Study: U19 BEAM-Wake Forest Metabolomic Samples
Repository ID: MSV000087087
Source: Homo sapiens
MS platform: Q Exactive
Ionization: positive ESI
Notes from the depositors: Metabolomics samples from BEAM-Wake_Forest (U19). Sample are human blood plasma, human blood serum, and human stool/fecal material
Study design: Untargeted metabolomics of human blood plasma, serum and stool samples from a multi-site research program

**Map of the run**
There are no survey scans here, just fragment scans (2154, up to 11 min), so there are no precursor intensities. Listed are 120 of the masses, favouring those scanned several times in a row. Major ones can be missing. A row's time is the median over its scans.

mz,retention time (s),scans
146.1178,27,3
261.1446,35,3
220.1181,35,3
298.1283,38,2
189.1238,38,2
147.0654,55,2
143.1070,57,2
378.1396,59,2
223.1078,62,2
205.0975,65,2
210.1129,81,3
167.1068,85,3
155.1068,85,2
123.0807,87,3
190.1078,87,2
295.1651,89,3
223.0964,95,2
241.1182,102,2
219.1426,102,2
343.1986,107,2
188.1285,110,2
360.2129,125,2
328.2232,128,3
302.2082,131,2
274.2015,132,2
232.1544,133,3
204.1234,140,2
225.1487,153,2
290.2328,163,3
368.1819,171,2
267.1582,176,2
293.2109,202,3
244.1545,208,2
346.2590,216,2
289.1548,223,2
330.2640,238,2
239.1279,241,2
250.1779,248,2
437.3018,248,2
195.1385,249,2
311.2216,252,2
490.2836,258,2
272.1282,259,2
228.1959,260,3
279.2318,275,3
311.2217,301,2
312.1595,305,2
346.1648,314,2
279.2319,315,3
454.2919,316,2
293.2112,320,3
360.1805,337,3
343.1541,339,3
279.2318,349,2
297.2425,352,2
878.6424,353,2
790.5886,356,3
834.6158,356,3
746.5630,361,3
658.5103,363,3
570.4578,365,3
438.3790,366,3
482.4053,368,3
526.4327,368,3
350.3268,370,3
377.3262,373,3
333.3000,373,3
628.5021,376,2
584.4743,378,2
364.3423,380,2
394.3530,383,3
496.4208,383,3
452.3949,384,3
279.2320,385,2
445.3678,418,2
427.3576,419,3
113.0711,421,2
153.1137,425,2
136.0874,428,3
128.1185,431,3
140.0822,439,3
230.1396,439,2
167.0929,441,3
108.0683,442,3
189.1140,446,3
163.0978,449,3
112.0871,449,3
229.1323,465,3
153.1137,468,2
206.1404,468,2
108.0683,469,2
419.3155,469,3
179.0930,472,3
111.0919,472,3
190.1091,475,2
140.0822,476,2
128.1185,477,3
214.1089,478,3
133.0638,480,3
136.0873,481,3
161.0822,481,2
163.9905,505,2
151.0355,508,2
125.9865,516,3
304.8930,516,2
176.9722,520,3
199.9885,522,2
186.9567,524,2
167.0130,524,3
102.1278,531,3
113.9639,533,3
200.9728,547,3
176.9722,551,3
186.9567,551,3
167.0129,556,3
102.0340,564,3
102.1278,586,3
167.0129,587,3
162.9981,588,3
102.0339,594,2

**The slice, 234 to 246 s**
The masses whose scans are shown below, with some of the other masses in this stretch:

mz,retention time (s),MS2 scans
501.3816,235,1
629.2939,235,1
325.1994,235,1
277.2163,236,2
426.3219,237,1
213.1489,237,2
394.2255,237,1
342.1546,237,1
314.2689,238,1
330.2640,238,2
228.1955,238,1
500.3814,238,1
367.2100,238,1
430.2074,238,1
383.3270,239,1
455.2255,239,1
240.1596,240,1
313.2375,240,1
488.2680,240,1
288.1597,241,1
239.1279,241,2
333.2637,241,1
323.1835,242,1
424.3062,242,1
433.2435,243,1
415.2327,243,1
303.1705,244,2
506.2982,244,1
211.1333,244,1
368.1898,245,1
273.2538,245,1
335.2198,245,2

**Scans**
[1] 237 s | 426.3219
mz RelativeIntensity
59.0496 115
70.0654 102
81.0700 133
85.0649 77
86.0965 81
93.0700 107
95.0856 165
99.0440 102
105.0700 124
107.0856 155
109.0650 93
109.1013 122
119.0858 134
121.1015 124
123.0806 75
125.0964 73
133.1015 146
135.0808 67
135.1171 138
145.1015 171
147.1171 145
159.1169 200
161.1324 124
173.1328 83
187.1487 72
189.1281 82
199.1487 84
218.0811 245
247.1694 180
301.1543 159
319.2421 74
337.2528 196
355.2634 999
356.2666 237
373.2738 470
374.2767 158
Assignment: Composition C24H44NO5+; not identified further. (p = 1.00). Likely class: Steroids and steroid derivatives.
Peak assignments:
m/z 59.0496 C3H7O+
m/z 81.0700 C6H9+
m/z 85.0649 C5H9O+
m/z 93.0700 C7H9+
m/z 95.0856 C7H11+
m/z 99.0440 C5H7O2+
m/z 105.0700 C8H9+
m/z 107.0856 C8H11+
m/z 109.0650 C7H9O+
m/z 109.1013 C8H13+
m/z 119.0858 C9H11+
m/z 121.1015 C9H13+
m/z 123.0806 C8H11O+
m/z 125.0964 C8H13O+
m/z 133.1015 C10H13+
m/z 135.0808 C9H11O+
m/z 135.1171 C10H15+
m/z 145.1015 C11H13+
m/z 147.1171 C11H15+
m/z 159.1169 C12H15+
m/z 161.1324 C12H17+
m/z 173.1328 C13H17+
m/z 187.1487 C14H19+
m/z 189.1281 C13H17O+
m/z 199.1487 C15H19+
m/z 337.2528 C24H33O+
m/z 355.2634 C24H35O2+
m/z 373.2738 C24H37O3+

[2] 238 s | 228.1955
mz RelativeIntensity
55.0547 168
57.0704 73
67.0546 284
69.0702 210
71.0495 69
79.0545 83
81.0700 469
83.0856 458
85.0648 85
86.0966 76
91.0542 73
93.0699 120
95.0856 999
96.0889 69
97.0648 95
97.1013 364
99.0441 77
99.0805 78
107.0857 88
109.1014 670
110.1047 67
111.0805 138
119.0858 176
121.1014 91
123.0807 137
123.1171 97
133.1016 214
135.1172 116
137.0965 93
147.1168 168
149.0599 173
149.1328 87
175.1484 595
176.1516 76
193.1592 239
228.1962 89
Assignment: Composition C13H26NO2+; not identified further. (p = 1.00).
Peak assignments:
m/z 55.0547 C4H7+
m/z 57.0704 C4H9+
m/z 67.0546 C5H7+
m/z 69.0702 C5H9+
m/z 71.0495 C4H7O+
m/z 79.0545 C6H7+
m/z 81.0700 C6H9+
m/z 83.0856 C6H11+
m/z 85.0648 C5H9O+
m/z 86.0966 C5H12N+
m/z 91.0542 C7H7+
m/z 93.0699 C7H9+
m/z 95.0856 C7H11+
m/z 97.0648 C6H9O+
m/z 97.1013 C7H13+
m/z 99.0441 C5H7O2+
m/z 99.0805 C6H11O+
m/z 107.0857 C8H11+
m/z 109.1014 C8H13+
m/z 111.0805 C7H11O+
m/z 119.0858 C9H11+
m/z 121.1014 C9H13+
m/z 123.0807 C8H11O+
m/z 123.1171 C9H15+
m/z 133.1016 C10H13+
m/z 135.1172 C10H15+
m/z 147.1168 C11H15+
m/z 149.1328 C11H17+
m/z 175.1484 C13H19+
m/z 193.1592 C13H21O+
m/z 228.1962 precursor

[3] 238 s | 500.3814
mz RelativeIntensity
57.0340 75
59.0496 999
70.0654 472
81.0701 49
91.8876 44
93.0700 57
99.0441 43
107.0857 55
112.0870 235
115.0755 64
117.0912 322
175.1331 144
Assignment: Composition C24H54NO9+; not identified further. A better scan would help confirm this. (p = 0.92).
Peak assignments:
m/z 57.0340 C3H5O+
m/z 59.0496 C3H7O+
m/z 81.0701 C6H9+
m/z 93.0700 C7H9+
m/z 99.0441 C5H7O2+
m/z 107.0857 C8H11+
m/z 115.0755 C6H11O2+
m/z 117.0912 C6H13O2+
m/z 175.1331 C9H19O3+

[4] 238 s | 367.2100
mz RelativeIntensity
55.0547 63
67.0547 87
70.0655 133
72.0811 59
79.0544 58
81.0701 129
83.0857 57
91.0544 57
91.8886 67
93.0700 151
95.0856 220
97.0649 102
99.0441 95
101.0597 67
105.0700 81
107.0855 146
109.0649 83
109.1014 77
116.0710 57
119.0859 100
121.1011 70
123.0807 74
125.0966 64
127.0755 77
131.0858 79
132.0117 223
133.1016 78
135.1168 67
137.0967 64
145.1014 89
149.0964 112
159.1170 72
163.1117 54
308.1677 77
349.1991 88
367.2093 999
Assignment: Neutral losses: H2O to 349.1991. By mass alone: 163.1117 C11H15O+, 159.1170 C12H15+, 149.0964 C10H13O+, 145.1014 C11H13+, 137.0967 C9H13O+, 135.1168 C10H15+, 133.1016 C10H13+, 131.0858 C10H11+, 127.0755 C7H11O2+, 125.0966 C8H13O+, 123.0807 C8H11O+, 121.1011 C9H13+, 119.0859 C9H11+, 116.0710 C5H10NO2+, 109.1014 C8H13+, 109.0649 C7H9O+, 107.0855 C8H11+, 105.0700 C8H9+, 101.0597 C5H9O2+, 99.0441 C5H7O2+, 97.0649 C6H9O+, 95.0856 C7H11+, 93.0700 C7H9+, 91.0544 C7H7+, 83.0857 C6H11+, 81.0701 C6H9+, 79.0544 C6H7+, 72.0811 C4H10N+, 70.0655 C4H8N+, 67.0547 C5H7+, 55.0547 C4H7+. Commonly read as 91.0544 (benzyl or tropylium), 70.0655 (proline immonium), though other structures fit.

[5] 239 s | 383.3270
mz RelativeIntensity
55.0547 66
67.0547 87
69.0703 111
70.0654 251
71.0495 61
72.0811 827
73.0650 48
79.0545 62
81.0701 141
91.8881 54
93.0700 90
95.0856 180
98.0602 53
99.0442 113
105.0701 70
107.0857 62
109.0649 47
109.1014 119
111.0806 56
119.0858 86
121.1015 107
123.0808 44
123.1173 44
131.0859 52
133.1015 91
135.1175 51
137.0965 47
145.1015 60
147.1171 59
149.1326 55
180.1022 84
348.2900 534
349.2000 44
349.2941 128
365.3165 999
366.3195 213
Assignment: C22H43N2O3+; most likely C22H42N2O3 as [M+H]+. No structure assigned. (p = 0.80).
Peak assignments:
m/z 55.0547 C4H7+
m/z 67.0547 C5H7+
m/z 69.0703 C5H9+
m/z 70.0654 C4H8N+
m/z 71.0495 C4H7O+
m/z 72.0811 C4H10N+
m/z 73.0650 C4H9O+
m/z 79.0545 C6H7+
m/z 81.0701 C6H9+
m/z 93.0700 C7H9+
m/z 95.0856 C7H11+
m/z 98.0602 C5H8NO+
m/z 99.0442 C5H7O2+
m/z 105.0701 C8H9+
m/z 107.0857 C8H11+
m/z 109.0649 C7H9O+
m/z 109.1014 C8H13+
m/z 111.0806 C7H11O+
m/z 119.0858 C9H11+
m/z 121.1015 C9H13+
m/z 123.0808 C8H11O+
m/z 123.1173 C9H15+
m/z 131.0859 C10H11+
m/z 133.1015 C10H13+
m/z 135.1175 C10H15+
m/z 137.0965 C9H13O+
m/z 145.1015 C11H13+
m/z 147.1171 C11H15+
m/z 149.1326 C11H17+
m/z 180.1022 C10H14NO2+
m/z 348.2900 C22H38NO2+
m/z 365.3165 C22H41N2O2+

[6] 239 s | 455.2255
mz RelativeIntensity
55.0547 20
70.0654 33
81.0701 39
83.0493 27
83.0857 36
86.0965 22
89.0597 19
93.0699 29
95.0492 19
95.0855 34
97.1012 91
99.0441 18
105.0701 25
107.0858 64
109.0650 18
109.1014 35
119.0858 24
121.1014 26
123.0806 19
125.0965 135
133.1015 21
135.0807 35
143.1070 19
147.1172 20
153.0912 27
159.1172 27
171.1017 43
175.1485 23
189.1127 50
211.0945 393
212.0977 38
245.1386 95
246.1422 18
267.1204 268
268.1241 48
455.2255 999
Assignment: Best ion formula, uncertain: C21H36NaO9+.
Peak assignments:
m/z 55.0547 C4H7+
m/z 81.0701 C6H9+
m/z 83.0493 C5H7O+
m/z 83.0857 C6H11+
m/z 89.0597 C4H9O2+
m/z 93.0699 C7H9+
m/z 95.0492 C6H7O+
m/z 95.0855 C7H11+
m/z 97.1012 C7H13+
m/z 99.0441 C5H7O2+
m/z 105.0701 C8H9+
m/z 107.0858 C8H11+
m/z 109.0650 C7H9O+
m/z 109.1014 C8H13+
m/z 119.0858 C9H11+
m/z 121.1014 C9H13+
m/z 123.0806 C8H11O+
m/z 125.0965 C8H13O+
m/z 133.1015 C10H13+
m/z 135.0807 C9H11O+
m/z 143.1070 C8H15O2+
m/z 147.1172 C11H15+
m/z 153.0912 C9H13O2+
m/z 159.1172 C12H15+
m/z 171.1017 C9H15O3+
m/z 175.1485 C13H19+
m/z 189.1127 C9H17O4+
m/z 211.0945 C9H16NaO4+
m/z 245.1386 C12H21O5+
m/z 267.1204 C12H20NaO5+
m/z 455.2255 precursor

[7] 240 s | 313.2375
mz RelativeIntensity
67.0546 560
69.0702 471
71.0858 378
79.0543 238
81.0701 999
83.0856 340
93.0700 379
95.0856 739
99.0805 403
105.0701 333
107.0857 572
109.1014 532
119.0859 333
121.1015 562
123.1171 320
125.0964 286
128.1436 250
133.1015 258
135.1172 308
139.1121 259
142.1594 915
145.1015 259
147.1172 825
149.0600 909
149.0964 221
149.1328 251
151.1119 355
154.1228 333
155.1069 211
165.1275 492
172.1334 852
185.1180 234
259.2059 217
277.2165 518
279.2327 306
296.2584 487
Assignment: C18H33O4+; most likely C18H32O4 as [M+H]+. No structure assigned. (p = 0.76).
Peak assignments:
m/z 67.0546 C5H7+
m/z 69.0702 C5H9+
m/z 71.0858 C5H11+
m/z 79.0543 C6H7+
m/z 81.0701 C6H9+
m/z 83.0856 C6H11+
m/z 93.0700 C7H9+
m/z 95.0856 C7H11+
m/z 99.0805 C6H11O+
m/z 105.0701 C8H9+
m/z 107.0857 C8H11+
m/z 109.1014 C8H13+
m/z 119.0859 C9H11+
m/z 121.1015 C9H13+
m/z 123.1171 C9H15+
m/z 125.0964 C8H13O+
m/z 133.1015 C10H13+
m/z 135.1172 C10H15+
m/z 139.1121 C9H15O+
m/z 145.1015 C11H13+
m/z 147.1172 C11H15+
m/z 149.0600 C9H9O2+
m/z 149.0964 C10H13O+
m/z 149.1328 C11H17+
m/z 151.1119 C10H15O+
m/z 155.1069 C9H15O2+
m/z 165.1275 C11H17O+
m/z 185.1180 C10H17O3+
m/z 259.2059 C18H27O+
m/z 277.2165 C18H29O2+

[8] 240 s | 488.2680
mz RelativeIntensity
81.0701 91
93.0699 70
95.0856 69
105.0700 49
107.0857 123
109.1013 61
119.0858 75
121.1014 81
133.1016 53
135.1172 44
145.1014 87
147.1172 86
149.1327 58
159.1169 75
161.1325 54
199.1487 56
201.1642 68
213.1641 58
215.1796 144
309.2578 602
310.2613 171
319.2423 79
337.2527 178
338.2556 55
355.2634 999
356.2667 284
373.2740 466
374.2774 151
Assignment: C24H42NO7S+; most likely C24H38O7S as [M+NH4]+. No structure assigned.

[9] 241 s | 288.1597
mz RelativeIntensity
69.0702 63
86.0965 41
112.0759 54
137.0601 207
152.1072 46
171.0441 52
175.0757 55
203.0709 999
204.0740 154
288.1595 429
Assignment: Composition C17H22NO3+; not identified further. (p = 1.00).
Peak assignments:
m/z 69.0702 C5H9+
m/z 86.0965 C5H12N+
m/z 112.0759 C6H10NO+
m/z 137.0601 C8H9O2+
m/z 152.1072 C9H14NO+
m/z 171.0441 C11H7O2+
m/z 175.0757 C11H11O2+
m/z 203.0709 C12H11O3+
m/z 288.1595 precursor

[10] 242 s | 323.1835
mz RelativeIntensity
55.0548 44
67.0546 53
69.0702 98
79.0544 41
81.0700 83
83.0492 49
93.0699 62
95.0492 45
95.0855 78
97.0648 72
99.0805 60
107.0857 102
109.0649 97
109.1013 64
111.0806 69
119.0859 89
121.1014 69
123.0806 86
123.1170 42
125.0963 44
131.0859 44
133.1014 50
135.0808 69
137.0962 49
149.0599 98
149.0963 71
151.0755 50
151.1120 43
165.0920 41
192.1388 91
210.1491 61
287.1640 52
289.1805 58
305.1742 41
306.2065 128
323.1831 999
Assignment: C16H28NaO5+; most likely C16H28O5 as [M+Na]+. No structure assigned. Another ion of the same compound would help confirm this. (p = 0.82).
Peak assignments:
m/z 55.0548 C4H7+
m/z 67.0546 C5H7+
m/z 69.0702 C5H9+
m/z 79.0544 C6H7+
m/z 81.0700 C6H9+
m/z 83.0492 C5H7O+
m/z 93.0699 C7H9+
m/z 95.0492 C6H7O+
m/z 95.0855 C7H11+
m/z 97.0648 C6H9O+
m/z 99.0805 C6H11O+
m/z 107.0857 C8H11+
m/z 109.0649 C7H9O+
m/z 109.1013 C8H13+
m/z 111.0806 C7H11O+
m/z 119.0859 C9H11+
m/z 121.1014 C9H13+
m/z 123.0806 C8H11O+
m/z 123.1170 C9H15+
m/z 125.0963 C8H13O+
m/z 131.0859 C10H11+
m/z 133.1014 C10H13+
m/z 135.0808 C9H11O+
m/z 137.0962 C9H13O+
m/z 149.0599 C9H9O2+
m/z 149.0963 C10H13O+
m/z 151.0755 C9H11O2+
m/z 151.1120 C10H15O+
m/z 165.0920 C10H13O2+
m/z 323.1831 precursor

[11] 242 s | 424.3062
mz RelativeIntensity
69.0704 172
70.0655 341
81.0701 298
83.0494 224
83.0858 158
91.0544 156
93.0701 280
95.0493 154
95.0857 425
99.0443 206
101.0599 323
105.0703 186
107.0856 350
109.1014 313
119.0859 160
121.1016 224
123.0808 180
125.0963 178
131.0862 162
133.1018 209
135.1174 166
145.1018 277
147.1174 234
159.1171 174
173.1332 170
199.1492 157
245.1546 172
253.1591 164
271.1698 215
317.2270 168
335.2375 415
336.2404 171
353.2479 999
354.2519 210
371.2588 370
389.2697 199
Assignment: Composition C24H42NO5+; not identified further. (p = 1.00).
Peak assignments:
m/z 69.0704 C5H9+
m/z 81.0701 C6H9+
m/z 83.0494 C5H7O+
m/z 83.0858 C6H11+
m/z 91.0544 C7H7+
m/z 93.0701 C7H9+
m/z 95.0493 C6H7O+
m/z 95.0857 C7H11+
m/z 99.0443 C5H7O2+
m/z 101.0599 C5H9O2+
m/z 105.0703 C8H9+
m/z 107.0856 C8H11+
m/z 109.1014 C8H13+
m/z 119.0859 C9H11+
m/z 121.1016 C9H13+
m/z 123.0808 C8H11O+
m/z 125.0963 C8H13O+
m/z 131.0862 C10H11+
m/z 133.1018 C10H13+
m/z 135.1174 C10H15+
m/z 145.1018 C11H13+
m/z 147.1174 C11H15+
m/z 159.1171 C12H15+
m/z 173.1332 C13H17+
m/z 199.1492 C15H19+
m/z 335.2375 C24H31O+
m/z 353.2479 C24H33O2+
m/z 371.2588 C24H35O3+
m/z 389.2697 C24H37O4+

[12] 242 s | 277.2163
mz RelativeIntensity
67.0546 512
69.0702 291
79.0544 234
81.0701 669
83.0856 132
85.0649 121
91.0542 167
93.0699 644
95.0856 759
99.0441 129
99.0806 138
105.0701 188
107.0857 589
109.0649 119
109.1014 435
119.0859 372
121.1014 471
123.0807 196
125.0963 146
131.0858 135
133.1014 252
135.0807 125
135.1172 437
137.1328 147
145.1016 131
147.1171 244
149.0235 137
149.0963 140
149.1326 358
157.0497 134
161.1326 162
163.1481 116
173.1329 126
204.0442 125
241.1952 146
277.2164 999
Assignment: Elutes with scan 7, and together they fit one molecule, C18H32O4, as [M+H]+ there and [M+H-2H2O]+ here. The ion is then C18H29O2+.
Peak assignments:
m/z 67.0546 C5H7+
m/z 69.0702 C5H9+
m/z 79.0544 C6H7+
m/z 81.0701 C6H9+
m/z 83.0856 C6H11+
m/z 85.0649 C5H9O+
m/z 91.0542 C7H7+
m/z 93.0699 C7H9+
m/z 95.0856 C7H11+
m/z 99.0441 C5H7O2+
m/z 99.0806 C6H11O+
m/z 105.0701 C8H9+
m/z 107.0857 C8H11+
m/z 109.0649 C7H9O+
m/z 109.1014 C8H13+
m/z 119.0859 C9H11+
m/z 121.1014 C9H13+
m/z 123.0807 C8H11O+
m/z 125.0963 C8H13O+
m/z 131.0858 C10H11+
m/z 133.1014 C10H13+
m/z 135.0807 C9H11O+
m/z 135.1172 C10H15+
m/z 137.1328 C10H17+
m/z 145.1016 C11H13+
m/z 147.1171 C11H15+
m/z 149.0963 C10H13O+
m/z 149.1326 C11H17+
m/z 161.1326 C12H17+
m/z 163.1481 C12H19+
m/z 173.1329 C13H17+
m/z 241.1952 C18H25+
m/z 277.2164 precursor

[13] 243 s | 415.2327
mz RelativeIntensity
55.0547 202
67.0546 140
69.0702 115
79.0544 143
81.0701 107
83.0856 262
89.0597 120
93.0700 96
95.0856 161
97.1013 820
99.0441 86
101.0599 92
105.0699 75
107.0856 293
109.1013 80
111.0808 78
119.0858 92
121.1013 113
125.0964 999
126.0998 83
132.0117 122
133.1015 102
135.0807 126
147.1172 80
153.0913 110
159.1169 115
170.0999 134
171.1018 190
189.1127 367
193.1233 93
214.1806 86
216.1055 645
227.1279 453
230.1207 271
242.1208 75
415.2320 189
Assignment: Best ion formula, uncertain: C21H35O8+. (p = 0.77).
Peak assignments:
m/z 55.0547 C4H7+
m/z 67.0546 C5H7+
m/z 69.0702 C5H9+
m/z 79.0544 C6H7+
m/z 81.0701 C6H9+
m/z 83.0856 C6H11+
m/z 89.0597 C4H9O2+
m/z 93.0700 C7H9+
m/z 95.0856 C7H11+
m/z 97.1013 C7H13+
m/z 99.0441 C5H7O2+
m/z 101.0599 C5H9O2+
m/z 105.0699 C8H9+
m/z 107.0856 C8H11+
m/z 109.1013 C8H13+
m/z 111.0808 C7H11O+
m/z 119.0858 C9H11+
m/z 121.1013 C9H13+
m/z 125.0964 C8H13O+
m/z 133.1015 C10H13+
m/z 135.0807 C9H11O+
m/z 147.1172 C11H15+
m/z 153.0913 C9H13O2+
m/z 159.1169 C12H15+
m/z 171.1018 C9H15O3+
m/z 189.1127 C9H17O4+
m/z 193.1233 C12H17O2+
m/z 227.1279 C12H19O4+
m/z 415.2320 precursor

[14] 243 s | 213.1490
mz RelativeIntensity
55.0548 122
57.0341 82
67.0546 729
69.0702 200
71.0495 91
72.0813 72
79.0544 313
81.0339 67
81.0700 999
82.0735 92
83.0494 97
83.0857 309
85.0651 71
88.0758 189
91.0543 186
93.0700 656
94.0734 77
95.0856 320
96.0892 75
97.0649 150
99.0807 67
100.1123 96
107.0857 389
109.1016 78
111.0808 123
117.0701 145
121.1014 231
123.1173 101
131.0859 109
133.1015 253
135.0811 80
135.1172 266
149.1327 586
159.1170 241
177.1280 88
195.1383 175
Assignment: Composition C12H21O3+; not identified further. (p = 1.00).
Peak assignments:
m/z 55.0548 C4H7+
m/z 57.0341 C3H5O+
m/z 67.0546 C5H7+
m/z 69.0702 C5H9+
m/z 71.0495 C4H7O+
m/z 79.0544 C6H7+
m/z 81.0339 C5H5O+
m/z 81.0700 C6H9+
m/z 83.0494 C5H7O+
m/z 83.0857 C6H11+
m/z 85.0651 C5H9O+
m/z 91.0543 C7H7+
m/z 93.0700 C7H9+
m/z 95.0856 C7H11+
m/z 97.0649 C6H9O+
m/z 99.0807 C6H11O+
m/z 107.0857 C8H11+
m/z 109.1016 C8H13+
m/z 111.0808 C7H11O+
m/z 117.0701 C9H9+
m/z 121.1014 C9H13+
m/z 123.1173 C9H15+
m/z 131.0859 C10H11+
m/z 133.1015 C10H13+
m/z 135.0811 C9H11O+
m/z 135.1172 C10H15+
m/z 149.1327 C11H17+
m/z 159.1170 C12H15+
m/z 177.1280 C12H17O+
m/z 195.1383 C12H19O2+

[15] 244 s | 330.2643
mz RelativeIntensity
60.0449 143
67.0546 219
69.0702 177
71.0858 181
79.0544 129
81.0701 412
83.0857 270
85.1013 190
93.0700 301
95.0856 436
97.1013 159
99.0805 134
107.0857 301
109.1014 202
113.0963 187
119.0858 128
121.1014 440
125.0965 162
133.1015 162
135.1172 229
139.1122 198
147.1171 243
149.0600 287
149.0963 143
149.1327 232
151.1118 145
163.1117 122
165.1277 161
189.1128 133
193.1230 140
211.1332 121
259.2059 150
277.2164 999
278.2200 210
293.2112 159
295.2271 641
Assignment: Appears at about the same time as scan 7, and together they fit one molecule, C18H32O4, as [M+H]+ there and [M+NH4]+ here. So this ion is probably C18H36NO4+.
Peak assignments:
m/z 67.0546 C5H7+
m/z 69.0702 C5H9+
m/z 71.0858 C5H11+
m/z 79.0544 C6H7+
m/z 81.0701 C6H9+
m/z 83.0857 C6H11+
m/z 85.1013 C6H13+
m/z 93.0700 C7H9+
m/z 95.0856 C7H11+
m/z 97.1013 C7H13+
m/z 99.0805 C6H11O+
m/z 107.0857 C8H11+
m/z 109.1014 C8H13+
m/z 113.0963 C7H13O+
m/z 119.0858 C9H11+
m/z 121.1014 C9H13+
m/z 125.0965 C8H13O+
m/z 133.1015 C10H13+
m/z 135.1172 C10H15+
m/z 139.1122 C9H15O+
m/z 147.1171 C11H15+
m/z 149.0600 C9H9O2+
m/z 149.0963 C10H13O+
m/z 149.1327 C11H17+
m/z 151.1118 C10H15O+
m/z 163.1117 C11H15O+
m/z 165.1277 C11H17O+
m/z 189.1128 C9H17O4+
m/z 259.2059 C18H27O+
m/z 277.2164 C18H29O2+
m/z 295.2271 C18H31O3+

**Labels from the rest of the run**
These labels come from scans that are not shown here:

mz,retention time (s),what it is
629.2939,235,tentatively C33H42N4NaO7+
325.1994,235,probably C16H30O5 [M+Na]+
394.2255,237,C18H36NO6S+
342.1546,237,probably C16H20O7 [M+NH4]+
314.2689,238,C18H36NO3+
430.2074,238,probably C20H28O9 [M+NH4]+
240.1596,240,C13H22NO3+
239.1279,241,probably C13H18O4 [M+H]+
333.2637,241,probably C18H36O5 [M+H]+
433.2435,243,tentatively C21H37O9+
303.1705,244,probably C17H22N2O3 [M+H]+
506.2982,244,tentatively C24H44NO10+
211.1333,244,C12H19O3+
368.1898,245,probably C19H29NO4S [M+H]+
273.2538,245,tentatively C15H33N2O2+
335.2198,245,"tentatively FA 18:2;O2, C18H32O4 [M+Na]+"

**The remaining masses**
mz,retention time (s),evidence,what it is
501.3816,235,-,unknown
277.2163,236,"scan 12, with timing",probably [M+H-2H2O]+ of the molecule that gives 313.2375 (C18H32O4)
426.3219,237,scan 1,C24H44NO5+
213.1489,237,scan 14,C12H21O3+
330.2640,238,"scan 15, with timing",probably [M+NH4]+ of the molecule that gives 313.2375 (C18H32O4)
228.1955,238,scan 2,C13H26NO2+
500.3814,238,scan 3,probably C24H54NO9+
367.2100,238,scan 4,unknown
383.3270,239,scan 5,probably C22H42N2O3 [M+H]+
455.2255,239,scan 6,tentatively C21H36NaO9+
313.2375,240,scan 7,probably C18H32O4 [M+H]+
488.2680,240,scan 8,probably C24H38O7S [M+NH4]+
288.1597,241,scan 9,C17H22NO3+
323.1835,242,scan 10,probably C16H28O5 [M+Na]+
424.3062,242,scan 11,C24H42NO5+
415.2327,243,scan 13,tentatively C21H35O8+

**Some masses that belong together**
- At 240 s, 3 masses probably come from one molecule, C18H32O4: 313.2375 [M+H]+, 330.2640 [M+NH4]+ and 277.2163 [M+H-2H2O]+.